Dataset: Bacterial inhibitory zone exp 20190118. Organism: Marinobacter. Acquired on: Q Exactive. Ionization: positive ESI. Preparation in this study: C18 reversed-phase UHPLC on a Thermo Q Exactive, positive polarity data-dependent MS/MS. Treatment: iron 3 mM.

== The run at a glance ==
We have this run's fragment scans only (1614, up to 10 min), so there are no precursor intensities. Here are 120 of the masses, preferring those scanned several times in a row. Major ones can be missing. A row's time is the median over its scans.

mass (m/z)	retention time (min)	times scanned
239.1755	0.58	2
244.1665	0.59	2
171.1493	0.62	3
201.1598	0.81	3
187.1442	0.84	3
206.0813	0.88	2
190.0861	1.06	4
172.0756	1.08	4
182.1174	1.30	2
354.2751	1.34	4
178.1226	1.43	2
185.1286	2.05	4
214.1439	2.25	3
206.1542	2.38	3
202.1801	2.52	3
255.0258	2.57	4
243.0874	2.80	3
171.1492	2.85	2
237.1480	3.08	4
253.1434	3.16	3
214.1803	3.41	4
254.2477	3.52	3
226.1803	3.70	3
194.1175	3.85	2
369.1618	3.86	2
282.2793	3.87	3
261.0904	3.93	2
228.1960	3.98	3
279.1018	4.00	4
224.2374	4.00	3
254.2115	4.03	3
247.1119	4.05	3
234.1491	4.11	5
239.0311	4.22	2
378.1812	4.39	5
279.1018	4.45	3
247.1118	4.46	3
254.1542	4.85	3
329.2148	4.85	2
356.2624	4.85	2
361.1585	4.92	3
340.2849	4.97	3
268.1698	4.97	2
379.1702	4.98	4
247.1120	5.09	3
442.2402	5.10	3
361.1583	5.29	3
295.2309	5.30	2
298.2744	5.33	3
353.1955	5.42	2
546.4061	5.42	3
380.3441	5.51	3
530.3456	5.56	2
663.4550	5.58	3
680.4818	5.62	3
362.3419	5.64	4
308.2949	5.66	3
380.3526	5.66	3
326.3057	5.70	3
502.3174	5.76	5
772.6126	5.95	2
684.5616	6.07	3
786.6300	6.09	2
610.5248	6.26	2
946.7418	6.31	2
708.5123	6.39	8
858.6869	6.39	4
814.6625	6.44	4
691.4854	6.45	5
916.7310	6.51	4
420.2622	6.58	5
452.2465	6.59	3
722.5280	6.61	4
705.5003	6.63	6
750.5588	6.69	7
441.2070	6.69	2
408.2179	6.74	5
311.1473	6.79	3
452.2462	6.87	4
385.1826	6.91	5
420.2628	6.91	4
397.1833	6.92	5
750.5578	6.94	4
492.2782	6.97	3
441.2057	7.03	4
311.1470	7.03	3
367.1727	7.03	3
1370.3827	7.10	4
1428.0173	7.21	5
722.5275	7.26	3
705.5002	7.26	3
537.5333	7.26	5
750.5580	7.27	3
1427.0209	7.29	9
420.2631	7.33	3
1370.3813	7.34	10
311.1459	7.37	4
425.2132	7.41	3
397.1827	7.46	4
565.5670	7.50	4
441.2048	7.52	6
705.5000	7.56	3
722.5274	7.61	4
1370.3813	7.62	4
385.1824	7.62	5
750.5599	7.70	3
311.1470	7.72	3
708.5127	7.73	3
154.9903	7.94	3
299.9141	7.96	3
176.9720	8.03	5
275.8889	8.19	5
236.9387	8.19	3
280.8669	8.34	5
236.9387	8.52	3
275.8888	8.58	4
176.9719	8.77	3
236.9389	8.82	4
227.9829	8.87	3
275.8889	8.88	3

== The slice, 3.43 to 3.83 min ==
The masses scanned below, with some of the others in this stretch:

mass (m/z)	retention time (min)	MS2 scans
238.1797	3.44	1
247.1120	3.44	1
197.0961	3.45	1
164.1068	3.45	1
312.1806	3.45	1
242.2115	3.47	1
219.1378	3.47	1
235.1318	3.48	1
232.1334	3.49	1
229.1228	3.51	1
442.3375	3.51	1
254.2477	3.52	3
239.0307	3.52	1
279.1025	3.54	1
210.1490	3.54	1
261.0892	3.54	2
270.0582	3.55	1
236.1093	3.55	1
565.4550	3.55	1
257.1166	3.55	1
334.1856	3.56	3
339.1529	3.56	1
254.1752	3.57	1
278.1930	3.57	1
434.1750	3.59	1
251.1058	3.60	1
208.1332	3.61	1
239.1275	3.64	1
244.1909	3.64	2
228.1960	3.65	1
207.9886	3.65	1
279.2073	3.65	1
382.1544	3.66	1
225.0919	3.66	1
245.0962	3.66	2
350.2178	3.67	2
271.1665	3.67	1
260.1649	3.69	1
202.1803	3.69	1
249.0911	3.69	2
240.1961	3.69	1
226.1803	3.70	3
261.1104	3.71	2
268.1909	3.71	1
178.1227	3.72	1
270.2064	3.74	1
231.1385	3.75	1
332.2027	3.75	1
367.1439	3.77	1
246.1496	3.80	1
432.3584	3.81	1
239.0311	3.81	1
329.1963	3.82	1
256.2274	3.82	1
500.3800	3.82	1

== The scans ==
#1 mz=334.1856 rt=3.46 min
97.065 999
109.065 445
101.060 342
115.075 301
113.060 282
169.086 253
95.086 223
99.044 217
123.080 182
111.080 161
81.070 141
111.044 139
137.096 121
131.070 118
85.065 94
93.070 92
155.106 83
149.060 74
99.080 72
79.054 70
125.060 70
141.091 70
Likely formula C15H24O7 ([M+NH4]+, ion C15H28NO7+).
Peak formulas, by exact mass:
m/z 169.086 C9H13O3+
m/z 155.106 C9H15O2+
m/z 149.060 C9H9O2+
m/z 141.091 C8H13O2+
m/z 137.096 C9H13O+
m/z 131.070 C6H11O3+
m/z 125.060 C7H9O2+
m/z 115.075 C6H11O2+
m/z 113.060 C6H9O2+
m/z 111.080 C7H11O+
m/z 111.044 C6H7O2+
m/z 109.065 C7H9O+
m/z 101.060 C5H9O2+
m/z 99.080 C6H11O+
m/z 99.044 C5H7O2+
m/z 97.065 C6H9O+
m/z 95.086 C7H11+
m/z 93.070 C7H9+
m/z 85.065 C5H9O+
m/z 81.070 C6H9+
m/z 79.054 C6H7+

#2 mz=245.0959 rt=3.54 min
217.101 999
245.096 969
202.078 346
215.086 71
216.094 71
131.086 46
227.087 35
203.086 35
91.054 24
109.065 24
The ion is C18H13O+.
Peak formulas, by exact mass:
m/z 245.096 precursor
m/z 217.101 C17H13+
m/z 215.086 C17H11+
m/z 202.078 C16H10+•

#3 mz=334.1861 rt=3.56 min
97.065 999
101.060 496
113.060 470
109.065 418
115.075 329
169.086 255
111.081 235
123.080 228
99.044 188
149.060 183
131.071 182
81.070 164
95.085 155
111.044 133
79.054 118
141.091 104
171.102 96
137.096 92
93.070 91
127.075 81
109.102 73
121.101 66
Likely formula C15H24O7 ([M+NH4]+, ion C15H28NO7+).
Peak formulas, by exact mass:
m/z 171.102 C9H15O3+
m/z 169.086 C9H13O3+
m/z 149.060 C9H9O2+
m/z 141.091 C8H13O2+
m/z 137.096 C9H13O+
m/z 131.071 C6H11O3+
m/z 127.075 C7H11O2+
m/z 121.101 C9H13+
m/z 115.075 C6H11O2+
m/z 113.060 C6H9O2+
m/z 111.081 C7H11O+
m/z 111.044 C6H7O2+
m/z 109.102 C8H13+
m/z 109.065 C7H9O+
m/z 101.060 C5H9O2+
m/z 99.044 C5H7O2+
m/z 97.065 C6H9O+
m/z 95.085 C7H11+
m/z 93.070 C7H9+
m/z 81.070 C6H9+
m/z 79.054 C6H7+

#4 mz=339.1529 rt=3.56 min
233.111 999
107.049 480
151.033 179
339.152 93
Likely formula C20H22N2OS ([M+H]+, ion C20H23N2OS+).
Peak formulas, by exact mass:
m/z 339.152 precursor
m/z 233.111 C13H17N2S+
m/z 151.033 C7H7N2S+
m/z 107.049 C7H7O+

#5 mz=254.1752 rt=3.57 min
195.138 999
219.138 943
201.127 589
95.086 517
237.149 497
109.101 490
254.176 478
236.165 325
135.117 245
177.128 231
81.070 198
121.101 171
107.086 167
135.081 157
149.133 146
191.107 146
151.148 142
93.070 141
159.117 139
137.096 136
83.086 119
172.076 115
The ion is C14H24NO3+.
Peak formulas, by exact mass:
m/z 254.176 precursor
m/z 237.149 C14H21O3+
m/z 236.165 C14H22NO2+
m/z 219.138 C14H19O2+
m/z 201.127 C14H17O+
m/z 195.138 C12H19O2+
m/z 191.107 C12H15O2+
m/z 177.128 C12H17O+
m/z 159.117 C12H15+
m/z 151.148 C11H19+
m/z 149.133 C11H17+
m/z 137.096 C9H13O+
m/z 135.117 C10H15+
m/z 135.081 C9H11O+
m/z 121.101 C9H13+
m/z 109.101 C8H13+
m/z 107.086 C8H11+
m/z 95.086 C7H11+
m/z 93.070 C7H9+
m/z 83.086 C6H11+
m/z 81.070 C6H9+

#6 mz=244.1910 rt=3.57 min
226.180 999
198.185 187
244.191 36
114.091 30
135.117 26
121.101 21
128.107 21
Tentatively 5-(dibutylamino)-5-oxopentanoic acid, CCCCN(CCCC)C(=O)CCCC(=O)O (C13H25NO3, [M+H]+). Class: Fatty Acyls.
Peak formulas, by exact mass:
m/z 244.191 precursor
m/z 226.180 C13H24NO2+
m/z 198.185 C12H24NO+
Possible structures for C13H25NO3 [M+H]+ (probability):
5-(dibutylamino)-5-oxopentanoic acid, CCCCN(CCCC)C(=O)CCCC(=O)O, p=0.50
5-[bis(2-methylpropyl)amino]-5-oxopentanoic acid, CC(C)CN(CC(C)C)C(=O)CCCC(=O)O, p=0.05
something else, p=0.45

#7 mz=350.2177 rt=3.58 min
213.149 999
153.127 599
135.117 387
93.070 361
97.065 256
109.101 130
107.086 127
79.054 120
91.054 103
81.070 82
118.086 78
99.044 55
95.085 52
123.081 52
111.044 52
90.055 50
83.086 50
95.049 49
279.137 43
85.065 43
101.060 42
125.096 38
Likely formula C16H28O7 ([M+NH4]+, ion C16H32NO7+).
Peak formulas, by exact mass:
m/z 213.149 C12H21O3+
m/z 153.127 C10H17O+
m/z 135.117 C10H15+
m/z 111.044 C6H7O2+
m/z 109.101 C8H13+
m/z 107.086 C8H11+
m/z 101.060 C5H9O2+
m/z 99.044 C5H7O2+
m/z 97.065 C6H9O+
m/z 95.085 C7H11+
m/z 95.049 C6H7O+
m/z 93.070 C7H9+
m/z 91.054 C7H7+
m/z 85.065 C5H9O+
m/z 83.086 C6H11+
m/z 81.070 C6H9+
m/z 79.054 C6H7+

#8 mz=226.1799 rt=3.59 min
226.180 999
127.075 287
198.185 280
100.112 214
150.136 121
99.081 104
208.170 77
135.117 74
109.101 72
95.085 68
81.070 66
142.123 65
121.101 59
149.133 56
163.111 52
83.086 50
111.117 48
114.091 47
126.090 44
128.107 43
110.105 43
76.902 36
Appears at about the same time as scan 6, and together they fit one molecule, C13H25NO3, as [M+H]+ there and [M+H-H2O]+ here. So this ion is probably C13H24NO2+.
Peak formulas, by exact mass:
m/z 226.180 precursor
m/z 208.170 C13H22NO+
m/z 198.185 C12H24NO+
m/z 163.111 C11H15O+
m/z 149.133 C11H17+
m/z 142.123 C8H16NO+
m/z 135.117 C10H15+
m/z 128.107 C7H14NO+
m/z 127.075 C7H11O2+
m/z 121.101 C9H13+
m/z 114.091 C6H12NO+
m/z 111.117 C8H15+
m/z 109.101 C8H13+
m/z 100.112 C6H14N+
m/z 99.081 C6H11O+
m/z 95.085 C7H11+
m/z 83.086 C6H11+
m/z 81.070 C6H9+

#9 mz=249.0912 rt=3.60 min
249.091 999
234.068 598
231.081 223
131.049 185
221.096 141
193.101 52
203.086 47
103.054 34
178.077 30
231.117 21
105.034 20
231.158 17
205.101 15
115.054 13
The ion is C17H13O2+.
Peak formulas, by exact mass:
m/z 249.091 precursor
m/z 234.068 C16H10O2+•
m/z 231.081 C17H11O+
m/z 221.096 C16H13O+
m/z 203.086 C16H11+
m/z 193.101 C15H13+
m/z 131.049 C9H7O+
m/z 103.054 C8H7+

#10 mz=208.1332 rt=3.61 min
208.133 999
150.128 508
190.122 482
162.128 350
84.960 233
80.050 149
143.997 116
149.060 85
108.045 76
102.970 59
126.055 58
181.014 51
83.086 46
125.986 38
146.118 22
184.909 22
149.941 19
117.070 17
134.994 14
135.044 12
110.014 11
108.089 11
The ion is C12H18NO2+.
Peak formulas, by exact mass:
m/z 208.133 precursor
m/z 190.122 C12H16NO+
m/z 162.128 C11H16N+
m/z 150.128 C10H16N+
m/z 149.060 C9H9O2+
m/z 126.055 C6H8NO2+
m/z 108.045 C6H6NO+
m/z 83.086 C6H11+
m/z 80.050 C5H6N+

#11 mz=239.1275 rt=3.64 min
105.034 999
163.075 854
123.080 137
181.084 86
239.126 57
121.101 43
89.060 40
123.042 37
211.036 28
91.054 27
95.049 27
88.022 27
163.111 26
Likely formula C13H18O4 ([M+H]+, ion C13H19O4+). Class: Benzene and substituted derivatives.
Peak formulas, by exact mass:
m/z 239.126 precursor
m/z 163.075 C10H11O2+
m/z 121.101 C9H13+
m/z 105.034 C7H5O+
m/z 89.060 C4H9O2+

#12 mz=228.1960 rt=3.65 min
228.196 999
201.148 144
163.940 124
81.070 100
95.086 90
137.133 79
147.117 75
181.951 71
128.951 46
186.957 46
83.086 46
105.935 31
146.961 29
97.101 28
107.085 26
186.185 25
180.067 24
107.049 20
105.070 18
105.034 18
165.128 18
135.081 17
Best ion formula, uncertain: C13H26NO2+.

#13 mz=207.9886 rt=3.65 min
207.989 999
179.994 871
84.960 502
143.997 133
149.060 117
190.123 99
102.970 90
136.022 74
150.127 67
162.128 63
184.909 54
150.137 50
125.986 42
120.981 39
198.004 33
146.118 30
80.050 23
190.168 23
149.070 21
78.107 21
Neutral losses: CO to 179.994.

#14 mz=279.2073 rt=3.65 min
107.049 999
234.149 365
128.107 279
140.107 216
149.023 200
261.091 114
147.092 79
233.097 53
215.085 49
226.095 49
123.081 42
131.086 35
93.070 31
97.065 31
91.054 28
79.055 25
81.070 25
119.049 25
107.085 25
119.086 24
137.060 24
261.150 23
Ranked ion formulas (unconfirmed): C16H27N2O2+ 0.15. Neutral losses: C2H7N to 234.149. Small ions: 147.092 C9H11N2+, 140.107 C8H14NO+, 128.107 C7H14NO+, 107.049 C7H7O+.

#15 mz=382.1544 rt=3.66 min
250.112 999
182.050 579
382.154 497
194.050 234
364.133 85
Likely formula C16H23N5O4S ([M+H]+, ion C16H24N5O4S+). Class: Purine nucleosides.
Peak formulas, by exact mass:
m/z 382.154 precursor
m/z 250.112 C11H16N5S+
m/z 194.050 C7H8N5S+
m/z 182.050 C6H8N5S+
Possible structures for C16H23N5O4S [M+H]+ (probability):
CSc1nc(NCC=C(C)C)c2ncn(C3OC(CO)C(O)C3O)c2n1, p=0.34
C=C(C)CCNc1nc(SC)nc2c1ncn2C1OC(CO)C(O)C1O, p=0.16
CSc1nc(NC=CC(C)C)c2ncn(C3OC(CO)C(O)C3O)c2n1, p=0.09
CSc1nc2c(NCC=C(C)C)ncnc2n1C1OC(CO)C(O)C1O, p=0.04
something else, p=0.37

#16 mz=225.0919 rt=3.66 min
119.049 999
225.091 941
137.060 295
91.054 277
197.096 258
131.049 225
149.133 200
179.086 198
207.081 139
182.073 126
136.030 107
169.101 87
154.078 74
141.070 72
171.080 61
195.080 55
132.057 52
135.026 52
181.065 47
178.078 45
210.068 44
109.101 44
Likely formula C15H12O2 ([M+H]+, ion C15H13O2+).
Peak formulas, by exact mass:
m/z 225.091 precursor
m/z 207.081 C15H11O+
m/z 197.096 C14H13O+
m/z 195.080 C14H11O+
m/z 182.073 C13H10O+•
m/z 181.065 C13H9O+
m/z 179.086 C14H11+
m/z 171.080 C12H11O+
m/z 169.101 C13H13+
m/z 141.070 C11H9+
m/z 137.060 C8H9O2+
m/z 131.049 C9H7O+
m/z 119.049 C8H7O+
m/z 91.054 C7H7+

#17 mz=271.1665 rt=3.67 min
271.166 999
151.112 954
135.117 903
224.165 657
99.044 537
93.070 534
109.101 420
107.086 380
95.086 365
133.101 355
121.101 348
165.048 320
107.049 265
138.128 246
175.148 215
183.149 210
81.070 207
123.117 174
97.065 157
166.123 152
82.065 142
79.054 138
Small ions: 166.123 C10H16NO+, 151.112 C10H15O+, 138.128 C9H16N+, 135.117 C10H15+, 133.101 C10H13+, 123.117 C9H15+, 121.101 C9H13+, 109.101 C8H13+, 107.086 C8H11+, 107.049 C7H7O+, 99.044 C5H7O2+, 97.065 C6H9O+, 95.086 C7H11+, 93.070 C7H9+, 82.065 C5H8N+, 81.070 C6H9+, 79.054 C6H7+.

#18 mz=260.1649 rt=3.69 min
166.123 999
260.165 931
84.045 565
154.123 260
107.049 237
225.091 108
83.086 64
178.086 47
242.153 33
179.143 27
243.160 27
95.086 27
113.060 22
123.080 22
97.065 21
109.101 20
The ion is C16H22NO2+.
Peak formulas, by exact mass:
m/z 260.165 precursor
m/z 178.086 C10H12NO2+
m/z 166.123 C10H16NO+
m/z 154.123 C9H16NO+
m/z 107.049 C7H7O+
m/z 84.045 C4H6NO+
m/z 83.086 C6H11+

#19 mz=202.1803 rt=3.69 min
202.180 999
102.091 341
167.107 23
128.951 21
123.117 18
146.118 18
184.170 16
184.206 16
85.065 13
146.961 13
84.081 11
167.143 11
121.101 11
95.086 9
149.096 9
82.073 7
[M+H]+ of C11H23NO2, probably 4-Hydroxy-1-(2-hydroxyethyl)-2,2,6,6-tetramethylpiperidine, CC1(C)CC(O)CC(C)(C)N1CCO. Class: Piperidines.
Peak formulas, by exact mass:
m/z 202.180 precursor
m/z 184.170 C11H22NO+
m/z 146.118 C7H16NO2+
m/z 123.117 C9H15+
m/z 102.091 C5H12NO+
Possible structures for C11H23NO2 [M+H]+ (probability):
4-Hydroxy-1-(2-hydroxyethyl)-2,2,6,6-tetramethylpiperidine, CC1(C)CC(O)CC(C)(C)N1CCO, p=0.75
1-hydroxy-2,2,6-trimethyl-6-propylpiperidin-4-ol, CCCC1(C)CC(O)CC(C)(C)N1O, p=0.03
something else, p=0.22

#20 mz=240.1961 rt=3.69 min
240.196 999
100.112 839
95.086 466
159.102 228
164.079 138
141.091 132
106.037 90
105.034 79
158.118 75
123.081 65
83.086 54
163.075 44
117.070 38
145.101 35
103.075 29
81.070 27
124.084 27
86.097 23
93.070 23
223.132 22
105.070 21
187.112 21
Best ion formula, uncertain: C14H26NO2+.
Peak formulas, by exact mass:
m/z 240.196 precursor
m/z 158.118 C8H16NO2+
m/z 145.101 C11H13+
m/z 141.091 C8H13O2+
m/z 117.070 C9H9+
m/z 105.034 C7H5O+
m/z 100.112 C6H14N+
m/z 95.086 C7H11+
m/z 83.086 C6H11+

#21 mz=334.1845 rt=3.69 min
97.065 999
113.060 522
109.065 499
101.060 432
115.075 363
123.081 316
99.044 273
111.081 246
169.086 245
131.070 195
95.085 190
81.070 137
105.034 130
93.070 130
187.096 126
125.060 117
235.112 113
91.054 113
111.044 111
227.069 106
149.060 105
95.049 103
Likely formula C15H24O7 ([M+NH4]+, ion C15H28NO7+).
Peak formulas, by exact mass:
m/z 187.096 C9H15O4+
m/z 169.086 C9H13O3+
m/z 149.060 C9H9O2+
m/z 131.070 C6H11O3+
m/z 125.060 C7H9O2+
m/z 115.075 C6H11O2+
m/z 113.060 C6H9O2+
m/z 111.081 C7H11O+
m/z 111.044 C6H7O2+
m/z 109.065 C7H9O+
m/z 105.034 C7H5O+
m/z 101.060 C5H9O2+
m/z 99.044 C5H7O2+
m/z 97.065 C6H9O+
m/z 95.085 C7H11+
m/z 95.049 C6H7O+
m/z 93.070 C7H9+
m/z 91.054 C7H7+
m/z 81.070 C6H9+

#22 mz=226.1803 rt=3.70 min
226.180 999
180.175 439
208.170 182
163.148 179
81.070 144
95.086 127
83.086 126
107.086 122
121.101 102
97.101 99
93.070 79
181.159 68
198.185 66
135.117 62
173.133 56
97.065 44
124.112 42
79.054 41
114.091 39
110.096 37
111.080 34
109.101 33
Elutes with scan 6, and the two masses fit one molecule, C13H25NO3, as [M+H]+ there and [M+H-H2O]+ here. That would make the ion C13H24NO2+.
Peak formulas, by exact mass:
m/z 226.180 precursor
m/z 208.170 C13H22NO+
m/z 181.159 C12H21O+
m/z 180.175 C12H22N+
m/z 173.133 C13H17+
m/z 163.148 C12H19+
m/z 135.117 C10H15+
m/z 124.112 C8H14N+
m/z 121.101 C9H13+
m/z 114.091 C6H12NO+
m/z 111.080 C7H11O+
m/z 110.096 C7H12N+
m/z 109.101 C8H13+
m/z 107.086 C8H11+
m/z 97.101 C7H13+
m/z 97.065 C6H9O+
m/z 95.086 C7H11+
m/z 93.070 C7H9+
m/z 83.086 C6H11+
m/z 81.070 C6H9+
m/z 79.054 C6H7+

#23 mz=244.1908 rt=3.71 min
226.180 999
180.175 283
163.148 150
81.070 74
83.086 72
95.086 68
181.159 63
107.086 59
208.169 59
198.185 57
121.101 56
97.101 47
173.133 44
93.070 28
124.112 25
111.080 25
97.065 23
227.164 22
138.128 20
Likely formula C13H25NO3 ([M+H]+, ion C13H26NO3+). Class: Fatty Acyls.
Peak formulas, by exact mass:
m/z 226.180 C13H24NO2+
m/z 208.169 C13H22NO+
m/z 198.185 C12H24NO+
m/z 181.159 C12H21O+
m/z 180.175 C12H22N+
m/z 173.133 C13H17+
m/z 163.148 C12H19+
m/z 121.101 C9H13+
m/z 107.086 C8H11+
m/z 97.101 C7H13+
m/z 95.086 C7H11+
m/z 83.086 C6H11+
m/z 81.070 C6H9+
Possible structures for C13H25NO3 [M+H]+ (probability):
13-amino-13-oxotridecanoic acid, NC(=O)CCCCCCCCCCCC(=O)O (in silico), p=0.21
something else, p=0.79

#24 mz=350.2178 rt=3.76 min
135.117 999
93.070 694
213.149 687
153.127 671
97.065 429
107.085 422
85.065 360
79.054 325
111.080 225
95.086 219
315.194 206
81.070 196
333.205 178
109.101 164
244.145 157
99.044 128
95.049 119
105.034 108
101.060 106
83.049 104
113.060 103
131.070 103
Likely formula C16H28O7 ([M+NH4]+, ion C16H32NO7+).
Peak formulas, by exact mass:
m/z 213.149 C12H21O3+
m/z 153.127 C10H17O+
m/z 135.117 C10H15+
m/z 131.070 C6H11O3+
m/z 113.060 C6H9O2+
m/z 111.080 C7H11O+
m/z 109.101 C8H13+
m/z 107.085 C8H11+
m/z 105.034 C7H5O+
m/z 101.060 C5H9O2+
m/z 99.044 C5H7O2+
m/z 97.065 C6H9O+
m/z 95.086 C7H11+
m/z 95.049 C6H7O+
m/z 93.070 C7H9+
m/z 85.065 C5H9O+
m/z 83.049 C5H7O+
m/z 81.070 C6H9+
m/z 79.054 C6H7+

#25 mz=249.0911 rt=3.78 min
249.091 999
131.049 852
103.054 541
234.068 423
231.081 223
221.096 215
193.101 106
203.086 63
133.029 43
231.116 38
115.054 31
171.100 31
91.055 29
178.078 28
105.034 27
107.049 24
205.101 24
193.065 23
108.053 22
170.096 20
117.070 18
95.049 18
The ion is C17H13O2+.
Peak formulas, by exact mass:
m/z 249.091 precursor
m/z 234.068 C16H10O2+•
m/z 231.081 C17H11O+
m/z 221.096 C16H13O+
m/z 203.086 C16H11+
m/z 193.101 C15H13+
m/z 133.029 C8H5O2+
m/z 131.049 C9H7O+
m/z 103.054 C8H7+

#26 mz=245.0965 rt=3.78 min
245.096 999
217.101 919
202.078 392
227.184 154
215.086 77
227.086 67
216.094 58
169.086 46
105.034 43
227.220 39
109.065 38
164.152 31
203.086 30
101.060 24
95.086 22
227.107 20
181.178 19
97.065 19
The ion is C18H13O+.
Peak formulas, by exact mass:
m/z 245.096 precursor
m/z 227.086 C18H11+
m/z 217.101 C17H13+
m/z 215.086 C17H11+
m/z 202.078 C16H10+•
m/z 105.034 C7H5O+

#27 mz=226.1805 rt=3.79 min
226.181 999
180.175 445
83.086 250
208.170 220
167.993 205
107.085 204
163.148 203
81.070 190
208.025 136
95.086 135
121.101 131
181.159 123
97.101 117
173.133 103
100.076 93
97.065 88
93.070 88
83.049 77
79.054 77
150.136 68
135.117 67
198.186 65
This mass peaks at the same time as that of scan 6, and together they fit one molecule, C13H25NO3, as [M+H]+ there and [M+H-H2O]+ here. So this ion is probably C13H24NO2+.
Peak formulas, by exact mass:
m/z 226.181 precursor
m/z 208.170 C13H22NO+
m/z 198.186 C12H24NO+
m/z 181.159 C12H21O+
m/z 180.175 C12H22N+
m/z 173.133 C13H17+
m/z 163.148 C12H19+
m/z 135.117 C10H15+
m/z 121.101 C9H13+
m/z 107.085 C8H11+
m/z 100.076 C5H10NO+
m/z 97.101 C7H13+
m/z 97.065 C6H9O+
m/z 95.086 C7H11+
m/z 93.070 C7H9+
m/z 83.086 C6H11+
m/z 83.049 C5H7O+
m/z 81.070 C6H9+
m/z 79.054 C6H7+

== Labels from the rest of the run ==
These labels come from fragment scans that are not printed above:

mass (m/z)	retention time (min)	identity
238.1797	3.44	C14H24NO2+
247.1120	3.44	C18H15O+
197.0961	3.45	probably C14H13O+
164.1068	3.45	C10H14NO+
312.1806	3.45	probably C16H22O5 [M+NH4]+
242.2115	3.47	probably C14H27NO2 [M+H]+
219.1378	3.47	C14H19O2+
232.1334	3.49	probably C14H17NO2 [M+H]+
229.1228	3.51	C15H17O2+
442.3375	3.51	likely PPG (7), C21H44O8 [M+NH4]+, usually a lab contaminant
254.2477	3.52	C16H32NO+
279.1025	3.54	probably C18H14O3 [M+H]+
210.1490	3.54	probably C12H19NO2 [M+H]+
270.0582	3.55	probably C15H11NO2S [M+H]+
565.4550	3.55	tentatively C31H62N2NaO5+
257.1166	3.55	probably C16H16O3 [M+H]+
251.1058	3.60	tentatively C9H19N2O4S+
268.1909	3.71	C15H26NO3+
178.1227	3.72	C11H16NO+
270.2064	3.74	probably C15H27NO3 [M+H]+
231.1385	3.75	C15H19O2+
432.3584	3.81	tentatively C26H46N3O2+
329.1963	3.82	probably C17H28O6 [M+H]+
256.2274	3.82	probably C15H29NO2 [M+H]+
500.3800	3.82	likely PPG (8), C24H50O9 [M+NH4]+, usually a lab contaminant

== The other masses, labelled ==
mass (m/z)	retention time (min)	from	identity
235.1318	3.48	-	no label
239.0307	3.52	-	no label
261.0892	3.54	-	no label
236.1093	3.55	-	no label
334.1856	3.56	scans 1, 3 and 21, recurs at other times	probably C15H24O7 [M+NH4]+ (perhaps background, or a peak's tail)
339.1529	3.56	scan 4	probably C20H22N2OS [M+H]+
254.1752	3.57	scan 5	C14H24NO3+
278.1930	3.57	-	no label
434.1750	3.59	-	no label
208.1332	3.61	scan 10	C12H18NO2+
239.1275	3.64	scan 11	probably C13H18O4 [M+H]+
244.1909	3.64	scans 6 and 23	tentatively 5-(dibutylamino)-5-oxopentanoic acid, C13H25NO3 [M+H]+
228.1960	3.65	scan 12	tentatively C13H26NO2+
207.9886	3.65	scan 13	no label
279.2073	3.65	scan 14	no label
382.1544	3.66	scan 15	probably C16H23N5O4S [M+H]+
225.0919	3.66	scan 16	probably C15H12O2 [M+H]+
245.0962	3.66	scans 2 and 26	C18H13O+
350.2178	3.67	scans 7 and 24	probably C16H28O7 [M+NH4]+
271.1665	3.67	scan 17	no label
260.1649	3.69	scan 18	C16H22NO2+
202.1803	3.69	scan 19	likely 4-Hydroxy-1-(2-hydroxyethyl)-2,2,6,6-tetramethylpiperidine, C11H23NO2 [M+H]+, usually a lab contaminant
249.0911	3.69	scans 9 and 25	C17H13O2+
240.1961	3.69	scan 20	tentatively C14H26NO2+
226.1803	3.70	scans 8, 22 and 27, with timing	probably [M+H-H2O]+ of the molecule that gives 244.1909 (tentatively 5-(dibutylamino)-5-oxopentanoic acid)
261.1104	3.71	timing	probably [M+Na]+ of the molecule that gives 239.1275 (C13H18O4)
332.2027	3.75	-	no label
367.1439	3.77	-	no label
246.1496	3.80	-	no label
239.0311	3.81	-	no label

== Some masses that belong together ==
- At 3.64 min, 2 masses probably come from one molecule, C13H18O4: 239.1275 [M+H]+ and 261.1104 [M+Na]+.
- At 3.64 min, 2 masses probably come from one molecule, tentatively 5-(dibutylamino)-5-oxopentanoic acid (C13H25NO3): 244.1909 [M+H]+ and 226.1803 [M+H-H2O]+.